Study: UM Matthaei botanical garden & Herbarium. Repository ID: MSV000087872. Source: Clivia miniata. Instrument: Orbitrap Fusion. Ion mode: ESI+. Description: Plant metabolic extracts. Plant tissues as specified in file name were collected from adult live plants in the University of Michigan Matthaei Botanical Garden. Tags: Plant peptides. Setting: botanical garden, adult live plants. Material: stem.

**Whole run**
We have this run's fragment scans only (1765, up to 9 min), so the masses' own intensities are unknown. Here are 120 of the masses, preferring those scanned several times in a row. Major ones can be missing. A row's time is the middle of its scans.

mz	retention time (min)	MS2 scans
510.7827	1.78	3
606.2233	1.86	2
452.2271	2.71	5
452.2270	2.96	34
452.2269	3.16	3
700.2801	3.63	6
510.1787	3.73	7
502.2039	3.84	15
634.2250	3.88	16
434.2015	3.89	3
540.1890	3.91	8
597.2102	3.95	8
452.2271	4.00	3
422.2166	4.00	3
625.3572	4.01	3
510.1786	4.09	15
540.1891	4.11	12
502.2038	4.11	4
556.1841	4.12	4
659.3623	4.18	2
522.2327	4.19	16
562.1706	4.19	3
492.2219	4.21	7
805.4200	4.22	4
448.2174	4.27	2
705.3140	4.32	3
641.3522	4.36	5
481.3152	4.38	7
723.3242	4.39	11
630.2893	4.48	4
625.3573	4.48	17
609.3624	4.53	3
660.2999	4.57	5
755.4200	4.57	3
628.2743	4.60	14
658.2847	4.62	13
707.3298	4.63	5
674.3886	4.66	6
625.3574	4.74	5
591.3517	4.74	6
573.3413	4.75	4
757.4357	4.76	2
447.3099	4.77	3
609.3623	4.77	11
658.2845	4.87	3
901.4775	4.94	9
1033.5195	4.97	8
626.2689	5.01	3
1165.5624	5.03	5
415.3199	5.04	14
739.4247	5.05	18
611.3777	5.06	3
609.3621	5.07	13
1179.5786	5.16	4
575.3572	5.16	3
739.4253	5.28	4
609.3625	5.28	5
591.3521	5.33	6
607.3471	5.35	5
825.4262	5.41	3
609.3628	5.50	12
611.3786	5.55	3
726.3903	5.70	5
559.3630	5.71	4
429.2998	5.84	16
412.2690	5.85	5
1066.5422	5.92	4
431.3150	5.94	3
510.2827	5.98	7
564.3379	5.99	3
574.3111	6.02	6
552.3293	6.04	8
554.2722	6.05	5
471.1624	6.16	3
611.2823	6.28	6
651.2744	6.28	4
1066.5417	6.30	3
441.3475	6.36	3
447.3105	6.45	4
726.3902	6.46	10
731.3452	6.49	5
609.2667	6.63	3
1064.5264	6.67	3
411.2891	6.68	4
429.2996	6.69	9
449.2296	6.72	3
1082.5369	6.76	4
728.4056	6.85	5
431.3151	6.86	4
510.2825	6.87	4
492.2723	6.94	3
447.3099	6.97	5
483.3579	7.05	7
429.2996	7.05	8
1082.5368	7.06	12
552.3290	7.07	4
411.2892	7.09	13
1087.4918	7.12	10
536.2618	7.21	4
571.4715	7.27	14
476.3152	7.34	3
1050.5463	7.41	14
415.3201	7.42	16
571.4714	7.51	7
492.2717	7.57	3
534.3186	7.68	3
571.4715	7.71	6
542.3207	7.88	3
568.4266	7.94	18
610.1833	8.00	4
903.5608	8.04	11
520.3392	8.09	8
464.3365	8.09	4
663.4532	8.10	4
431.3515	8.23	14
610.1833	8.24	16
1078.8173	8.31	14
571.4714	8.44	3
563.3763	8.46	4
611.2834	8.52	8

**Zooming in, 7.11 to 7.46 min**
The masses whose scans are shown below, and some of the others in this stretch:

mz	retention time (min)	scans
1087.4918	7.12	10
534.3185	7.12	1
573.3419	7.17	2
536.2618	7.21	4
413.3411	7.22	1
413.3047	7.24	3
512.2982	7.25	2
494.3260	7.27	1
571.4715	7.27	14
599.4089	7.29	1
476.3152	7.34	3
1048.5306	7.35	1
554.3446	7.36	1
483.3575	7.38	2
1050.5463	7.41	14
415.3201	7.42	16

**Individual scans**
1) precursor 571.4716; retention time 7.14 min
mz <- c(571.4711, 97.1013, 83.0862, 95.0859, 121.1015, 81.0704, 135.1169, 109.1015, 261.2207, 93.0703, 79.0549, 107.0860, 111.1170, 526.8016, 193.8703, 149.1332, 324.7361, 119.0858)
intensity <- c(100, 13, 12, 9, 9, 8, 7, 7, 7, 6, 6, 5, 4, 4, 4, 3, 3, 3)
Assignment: Tentative composition C37H63O4+.

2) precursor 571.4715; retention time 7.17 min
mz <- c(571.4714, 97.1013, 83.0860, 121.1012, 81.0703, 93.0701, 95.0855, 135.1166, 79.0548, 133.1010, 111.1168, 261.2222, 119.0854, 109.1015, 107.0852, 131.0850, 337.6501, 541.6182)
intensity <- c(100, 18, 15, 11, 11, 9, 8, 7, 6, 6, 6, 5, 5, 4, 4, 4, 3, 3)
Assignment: Tentative composition C37H63O4+.

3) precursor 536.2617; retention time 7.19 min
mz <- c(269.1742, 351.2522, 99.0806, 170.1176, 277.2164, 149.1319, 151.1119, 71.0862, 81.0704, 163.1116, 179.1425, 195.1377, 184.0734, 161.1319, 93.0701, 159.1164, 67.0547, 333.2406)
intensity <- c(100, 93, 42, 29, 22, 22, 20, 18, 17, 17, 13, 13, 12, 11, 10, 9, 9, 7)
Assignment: Tentatively the lipid PS 18:2 (C24H42NO10P, [M+H]+).

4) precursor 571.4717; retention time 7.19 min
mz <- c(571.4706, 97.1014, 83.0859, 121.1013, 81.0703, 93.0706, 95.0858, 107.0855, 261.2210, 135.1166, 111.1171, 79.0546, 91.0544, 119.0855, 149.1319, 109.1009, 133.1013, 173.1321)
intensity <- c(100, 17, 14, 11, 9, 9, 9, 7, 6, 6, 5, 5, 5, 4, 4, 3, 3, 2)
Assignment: Tentative composition C37H63O4+.

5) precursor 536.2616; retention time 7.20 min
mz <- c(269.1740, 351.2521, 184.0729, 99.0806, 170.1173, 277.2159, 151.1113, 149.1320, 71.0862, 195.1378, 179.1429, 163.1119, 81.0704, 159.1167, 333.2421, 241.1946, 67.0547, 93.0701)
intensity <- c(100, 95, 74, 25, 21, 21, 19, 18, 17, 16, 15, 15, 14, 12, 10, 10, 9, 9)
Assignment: Tentatively the lipid PS 18:2 (C24H42NO10P, [M+H]+).

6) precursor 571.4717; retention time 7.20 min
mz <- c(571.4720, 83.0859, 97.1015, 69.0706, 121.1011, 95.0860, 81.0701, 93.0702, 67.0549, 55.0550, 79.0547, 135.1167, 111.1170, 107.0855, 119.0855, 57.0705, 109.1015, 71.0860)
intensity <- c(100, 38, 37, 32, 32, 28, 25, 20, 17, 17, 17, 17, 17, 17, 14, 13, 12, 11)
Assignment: Tentative composition C37H63O4+.

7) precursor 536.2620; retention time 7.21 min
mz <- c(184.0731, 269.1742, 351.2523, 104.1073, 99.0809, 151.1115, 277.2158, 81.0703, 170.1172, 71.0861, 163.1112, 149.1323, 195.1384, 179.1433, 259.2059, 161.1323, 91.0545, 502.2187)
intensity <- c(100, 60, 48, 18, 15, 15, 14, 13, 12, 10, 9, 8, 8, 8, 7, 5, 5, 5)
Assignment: Tentatively the lipid PS 18:2 (C24H42NO10P, [M+H]+).

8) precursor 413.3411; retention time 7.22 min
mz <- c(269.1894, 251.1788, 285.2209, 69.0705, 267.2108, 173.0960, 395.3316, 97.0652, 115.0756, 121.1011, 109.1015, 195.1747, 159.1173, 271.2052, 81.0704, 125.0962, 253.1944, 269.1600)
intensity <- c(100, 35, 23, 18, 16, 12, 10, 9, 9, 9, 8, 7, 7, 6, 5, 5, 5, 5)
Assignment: Ion formula C28H45O2+; adduct and structure open. Likely class: Steroids and steroid derivatives.

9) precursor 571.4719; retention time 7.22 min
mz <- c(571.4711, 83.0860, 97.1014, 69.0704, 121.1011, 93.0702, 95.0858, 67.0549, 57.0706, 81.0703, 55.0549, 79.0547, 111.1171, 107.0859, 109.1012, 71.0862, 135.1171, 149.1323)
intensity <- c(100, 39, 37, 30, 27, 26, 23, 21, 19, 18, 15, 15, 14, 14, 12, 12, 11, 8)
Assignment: Ion formula C37H63O4+; adduct and structure open.

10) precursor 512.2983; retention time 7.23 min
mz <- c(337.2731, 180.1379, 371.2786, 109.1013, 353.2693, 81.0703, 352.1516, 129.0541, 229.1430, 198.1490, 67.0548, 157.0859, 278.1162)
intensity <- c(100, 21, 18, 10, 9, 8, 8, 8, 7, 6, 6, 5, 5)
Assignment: Neutral losses: C2H8NO4P to 371.2786. Likely formula C23H46NO9P ([M+H]+, ion C23H47NO9P+). Likely class: Glycerophospholipids. This scan alone may not settle the call.

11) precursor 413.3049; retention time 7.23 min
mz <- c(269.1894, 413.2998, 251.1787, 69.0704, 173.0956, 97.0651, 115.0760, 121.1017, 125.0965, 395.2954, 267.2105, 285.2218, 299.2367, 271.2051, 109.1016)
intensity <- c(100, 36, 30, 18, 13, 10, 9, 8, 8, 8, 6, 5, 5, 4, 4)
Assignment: Ion formula C27H41O3+; adduct and structure open.

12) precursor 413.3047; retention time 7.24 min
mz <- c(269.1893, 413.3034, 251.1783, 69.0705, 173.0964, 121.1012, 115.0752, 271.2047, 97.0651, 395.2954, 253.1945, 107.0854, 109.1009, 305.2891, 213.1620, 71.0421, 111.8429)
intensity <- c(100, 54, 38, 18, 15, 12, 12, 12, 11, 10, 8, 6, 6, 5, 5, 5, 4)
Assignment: Ion formula C27H41O3+; adduct and structure open.

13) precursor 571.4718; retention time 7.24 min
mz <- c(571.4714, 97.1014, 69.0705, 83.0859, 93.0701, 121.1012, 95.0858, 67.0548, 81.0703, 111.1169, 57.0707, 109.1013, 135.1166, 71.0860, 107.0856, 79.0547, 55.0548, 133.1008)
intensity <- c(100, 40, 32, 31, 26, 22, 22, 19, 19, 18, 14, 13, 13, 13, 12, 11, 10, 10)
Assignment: Tentative composition C37H63O4+.

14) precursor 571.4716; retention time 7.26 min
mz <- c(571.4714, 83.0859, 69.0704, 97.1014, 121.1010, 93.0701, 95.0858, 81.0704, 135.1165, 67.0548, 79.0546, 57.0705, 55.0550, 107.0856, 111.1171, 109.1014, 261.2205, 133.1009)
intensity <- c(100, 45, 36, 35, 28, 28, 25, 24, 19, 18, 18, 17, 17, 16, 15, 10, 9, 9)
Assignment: Tentative composition C37H63O4+.

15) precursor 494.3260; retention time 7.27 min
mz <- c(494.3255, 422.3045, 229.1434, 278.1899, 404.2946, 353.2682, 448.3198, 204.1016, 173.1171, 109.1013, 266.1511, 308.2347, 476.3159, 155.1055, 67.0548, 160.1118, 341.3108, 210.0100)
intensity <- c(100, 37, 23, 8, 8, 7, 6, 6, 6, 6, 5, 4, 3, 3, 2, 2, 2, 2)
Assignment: Level 4: C31H44NO4+.

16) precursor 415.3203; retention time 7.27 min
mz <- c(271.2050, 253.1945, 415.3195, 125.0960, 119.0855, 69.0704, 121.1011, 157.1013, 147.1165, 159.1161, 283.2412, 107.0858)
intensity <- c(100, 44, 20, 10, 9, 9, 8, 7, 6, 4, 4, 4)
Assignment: [M+H]+ of diosgenin (C27H42O3); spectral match. CC1CCC2(OC1)OC1CC3C4CC=C5CC(O)CCC5(C)C4CCC3(C)C1C2C

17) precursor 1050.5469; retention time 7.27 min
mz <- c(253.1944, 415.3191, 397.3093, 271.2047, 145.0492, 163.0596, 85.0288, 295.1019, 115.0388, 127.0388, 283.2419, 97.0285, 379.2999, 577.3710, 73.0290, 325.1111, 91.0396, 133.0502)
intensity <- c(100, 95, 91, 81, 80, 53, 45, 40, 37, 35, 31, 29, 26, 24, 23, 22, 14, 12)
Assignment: Ion formula C50H84NO22+; adduct and structure open. Likely class: Steroids and steroid derivatives.

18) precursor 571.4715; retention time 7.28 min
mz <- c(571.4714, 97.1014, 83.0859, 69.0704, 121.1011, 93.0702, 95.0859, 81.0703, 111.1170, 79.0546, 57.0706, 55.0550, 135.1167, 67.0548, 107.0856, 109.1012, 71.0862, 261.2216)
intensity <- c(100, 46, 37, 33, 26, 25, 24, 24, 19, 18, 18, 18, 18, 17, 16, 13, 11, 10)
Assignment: Tentative composition C37H63O4+.

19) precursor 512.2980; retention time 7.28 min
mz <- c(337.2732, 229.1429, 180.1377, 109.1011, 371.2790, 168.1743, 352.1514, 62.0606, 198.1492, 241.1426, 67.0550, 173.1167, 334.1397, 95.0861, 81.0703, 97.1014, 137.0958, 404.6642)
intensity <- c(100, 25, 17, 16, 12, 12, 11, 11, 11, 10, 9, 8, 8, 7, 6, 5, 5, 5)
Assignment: Likely formula C23H46NO9P ([M+H]+, ion C23H47NO9P+). Likely class: Glycerophospholipids.

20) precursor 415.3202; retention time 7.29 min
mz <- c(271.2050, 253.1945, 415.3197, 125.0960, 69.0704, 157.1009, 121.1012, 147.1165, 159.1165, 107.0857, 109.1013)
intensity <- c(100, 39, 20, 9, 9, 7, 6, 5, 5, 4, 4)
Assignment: C27H42O3, seen as [M+H]+. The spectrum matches diosgenin, CC1CCC2(OC1)OC1CC3C4CC=C5CC(O)CCC5(C)C4CCC3(C)C1C2C (MSI level 2). Belongs to Lipids and lipid-like molecules > Prenol lipids.

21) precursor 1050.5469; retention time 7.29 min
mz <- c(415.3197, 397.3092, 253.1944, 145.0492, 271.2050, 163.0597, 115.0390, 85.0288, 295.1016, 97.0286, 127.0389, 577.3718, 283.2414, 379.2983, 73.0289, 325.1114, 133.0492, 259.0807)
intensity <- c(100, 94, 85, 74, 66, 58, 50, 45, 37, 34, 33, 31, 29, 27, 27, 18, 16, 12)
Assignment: Likely formula C50H80O22 ([M+NH4]+, ion C50H84NO22+). Likely class: Steroids and steroid derivatives.
Possible structures for C50H80O22 [M+NH4]+ (probability): CC1CCC2(OC1)OC1CC3C4CC=C5CC(OC6OC(CO)C(OC7OC(CO)C(O)C(OC8OCC(O)C(O)C8O)C7OC7OC(CO)C(O)C(O)C7O)C(O)C6O)CCC5(C)C4CCC3(C)C1C2C, p=0.14; CC1CCC2(OC1)OC1CC3C4CC=C5CC(OC6OC(CO)C(OC7OC(CO)C(O)C(OC8OC(CO)C(O)C8O)C7OC7OC(CO)C(O)C(O)C7O)C(O)C6O)CCC5(C)C4CCC3(C)C1C2C, p=0.04; none of these, p=0.82

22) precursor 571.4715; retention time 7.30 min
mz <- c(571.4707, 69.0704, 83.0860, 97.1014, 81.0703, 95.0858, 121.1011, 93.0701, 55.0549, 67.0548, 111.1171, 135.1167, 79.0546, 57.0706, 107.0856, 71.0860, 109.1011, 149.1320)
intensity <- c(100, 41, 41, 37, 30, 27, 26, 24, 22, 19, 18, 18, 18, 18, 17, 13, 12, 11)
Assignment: Tentative composition C37H63O4+.

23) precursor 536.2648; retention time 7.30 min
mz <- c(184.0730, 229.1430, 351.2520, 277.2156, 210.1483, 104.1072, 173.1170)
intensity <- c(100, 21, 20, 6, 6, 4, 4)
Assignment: Tentatively the lipid PS 18:2 (C24H42NO10P, [M+H]+). This scan alone may not settle the call.

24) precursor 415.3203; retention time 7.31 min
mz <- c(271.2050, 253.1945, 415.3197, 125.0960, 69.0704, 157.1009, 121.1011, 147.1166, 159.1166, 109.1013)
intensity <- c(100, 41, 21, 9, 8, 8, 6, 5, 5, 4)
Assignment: Neutral formula C27H42O3 ([M+H]+); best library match diosgenin, SMILES CC1CCC2(OC1)OC1CC3C4CC=C5CC(O)CCC5(C)C4CCC3(C)C1C2C. Regioisomers cannot be ruled out by MS2. Belongs to Prenol lipids.

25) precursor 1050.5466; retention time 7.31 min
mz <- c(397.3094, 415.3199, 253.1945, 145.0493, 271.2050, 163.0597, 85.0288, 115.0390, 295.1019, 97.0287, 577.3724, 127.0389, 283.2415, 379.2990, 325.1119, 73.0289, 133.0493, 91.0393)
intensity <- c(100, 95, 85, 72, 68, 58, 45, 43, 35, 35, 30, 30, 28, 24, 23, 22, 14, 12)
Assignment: Likely formula C50H80O22 ([M+NH4]+, ion C50H84NO22+). Likely class: Steroids and steroid derivatives.
Possible structures for C50H80O22 [M+NH4]+ (probability): CC1CCC2(OC1)OC1CC3C4CC=C5CC(OC6OC(CO)C(OC7OC(CO)C(O)C(OC8OCC(O)C(O)C8O)C7OC7OC(CO)C(O)C(O)C7O)C(O)C6O)CCC5(C)C4CCC3(C)C1C2C, p=0.14; CC1CCC2(OC1)OC1CC3C4CC=C5CC(OC6OC(CO)C(OC7OC(CO)C(O)C(OC8OC(CO)C(O)C8O)C7OC7OC(CO)C(O)C(O)C7O)C(O)C6O)CCC5(C)C4CCC3(C)C1C2C, p=0.04; none of these, p=0.82

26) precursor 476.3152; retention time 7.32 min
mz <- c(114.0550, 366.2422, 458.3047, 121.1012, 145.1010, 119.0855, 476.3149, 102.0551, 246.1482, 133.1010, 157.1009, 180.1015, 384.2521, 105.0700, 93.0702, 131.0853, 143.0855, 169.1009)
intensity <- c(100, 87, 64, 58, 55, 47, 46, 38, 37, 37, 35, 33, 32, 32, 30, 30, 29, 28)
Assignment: Neutral losses: H2O to 458.3047. By mass alone: 145.1010 C11H13+, 121.1012 C9H13+, 119.0855 C9H11+, 114.0550 C5H8NO2+, 102.0551 C4H8NO2+. Ranked ion formulas (unconfirmed): C31H42NO3+ 0.64; C24H47NO6P+ 0.35. The first would be C31H41NO3 as [M+H]+.

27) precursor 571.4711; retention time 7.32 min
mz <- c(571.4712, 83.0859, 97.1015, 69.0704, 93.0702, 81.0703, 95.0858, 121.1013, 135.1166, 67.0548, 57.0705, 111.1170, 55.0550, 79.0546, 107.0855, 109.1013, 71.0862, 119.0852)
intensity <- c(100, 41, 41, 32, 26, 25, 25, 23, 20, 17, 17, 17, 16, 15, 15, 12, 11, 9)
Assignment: Tentative composition C37H63O4+.

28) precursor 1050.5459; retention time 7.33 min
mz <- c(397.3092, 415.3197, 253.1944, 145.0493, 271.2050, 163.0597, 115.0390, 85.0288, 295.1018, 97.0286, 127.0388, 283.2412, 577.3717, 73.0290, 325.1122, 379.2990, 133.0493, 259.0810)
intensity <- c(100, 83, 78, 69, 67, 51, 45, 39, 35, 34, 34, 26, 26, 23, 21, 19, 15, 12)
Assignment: Likely formula C50H80O22 ([M+NH4]+, ion C50H84NO22+).
Possible structures for C50H80O22 [M+NH4]+ (probability): CC1CCC2(OC1)OC1CC3C4CC=C5CC(OC6OC(CO)C(OC7OC(CO)C(O)C(OC8OCC(O)C(O)C8O)C7OC7OC(CO)C(O)C(O)C7O)C(O)C6O)CCC5(C)C4CCC3(C)C1C2C, p=0.14; CC1CCC2(OC1)OC1CC3C4CC=C5CC(OC6OC(CO)C(OC7OC(CO)C(O)C(OC8OC(CO)C(O)C8O)C7OC7OC(CO)C(O)C(O)C7O)C(O)C6O)CCC5(C)C4CCC3(C)C1C2C, p=0.04; none of these, p=0.82

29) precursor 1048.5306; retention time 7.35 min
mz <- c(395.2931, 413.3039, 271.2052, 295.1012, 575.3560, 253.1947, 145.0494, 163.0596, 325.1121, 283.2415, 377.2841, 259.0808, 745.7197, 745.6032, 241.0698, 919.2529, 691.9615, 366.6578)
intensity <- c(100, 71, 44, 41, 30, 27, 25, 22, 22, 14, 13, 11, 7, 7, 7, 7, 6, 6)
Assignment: Likely formula C50H78O22 ([M+NH4]+, ion C50H82NO22+). Likely class: Steroids and steroid derivatives.
Possible structures for C50H78O22 [M+NH4]+ (probability): C=C1CCC2(OC1)OC1CC3C4CC=C5CC(OC6OC(CO)C(OC7OC(CO)C(O)C(OC8OCC(O)C(O)C8O)C7OC7OC(CO)C(O)C(O)C7O)C(O)C6O)CCC5(C)C4CCC3(C)C1C2C, p=0.25; C=C1CCC2(OC1)OC1CC3C4CC=C5CC(OC6OC(CO)C(OC7OC(CO)C(O)C(OC8OC(CO)C(O)C8O)C7OC7OC(CO)C(O)C(O)C7O)C(O)C6O)CCC5(C)C4CCC3(C)C1C2C, p=0.08; none of these, p=0.67

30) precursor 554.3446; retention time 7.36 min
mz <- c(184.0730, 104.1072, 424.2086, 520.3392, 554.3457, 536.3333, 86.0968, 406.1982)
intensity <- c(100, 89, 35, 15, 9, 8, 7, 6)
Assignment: Tentatively the lipid PC 18:0;O (C26H52NO9P, [M+H]+).

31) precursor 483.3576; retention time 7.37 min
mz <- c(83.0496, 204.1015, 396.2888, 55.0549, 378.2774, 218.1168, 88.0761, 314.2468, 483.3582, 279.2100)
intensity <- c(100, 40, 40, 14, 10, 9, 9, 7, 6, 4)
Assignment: Ion formula C30H47N2O3+; adduct and structure open.

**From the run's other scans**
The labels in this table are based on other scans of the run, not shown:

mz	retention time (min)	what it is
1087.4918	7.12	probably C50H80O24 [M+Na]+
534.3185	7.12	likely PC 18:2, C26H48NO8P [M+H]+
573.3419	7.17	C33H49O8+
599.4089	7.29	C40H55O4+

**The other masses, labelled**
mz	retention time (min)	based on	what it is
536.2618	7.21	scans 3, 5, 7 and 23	tentatively PS 18:2, C24H42NO10P [M+H]+
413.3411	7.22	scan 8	C28H45O2+
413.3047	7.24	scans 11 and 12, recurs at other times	C27H41O3+ (perhaps background, or a peak's tail)
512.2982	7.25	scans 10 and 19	probably C23H46NO9P [M+H]+
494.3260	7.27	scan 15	C31H44NO4+
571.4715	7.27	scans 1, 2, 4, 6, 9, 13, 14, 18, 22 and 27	tentatively C37H63O4+
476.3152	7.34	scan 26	unknown
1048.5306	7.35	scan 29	probably C50H78O22 [M+NH4]+
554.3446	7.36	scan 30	tentatively PC 18:0;O, C26H52NO9P [M+H]+
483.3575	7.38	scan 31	C30H47N2O3+
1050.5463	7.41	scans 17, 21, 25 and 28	probably C50H80O22 [M+NH4]+
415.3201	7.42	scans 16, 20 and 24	putatively diosgenin, C27H42O3 [M+H]+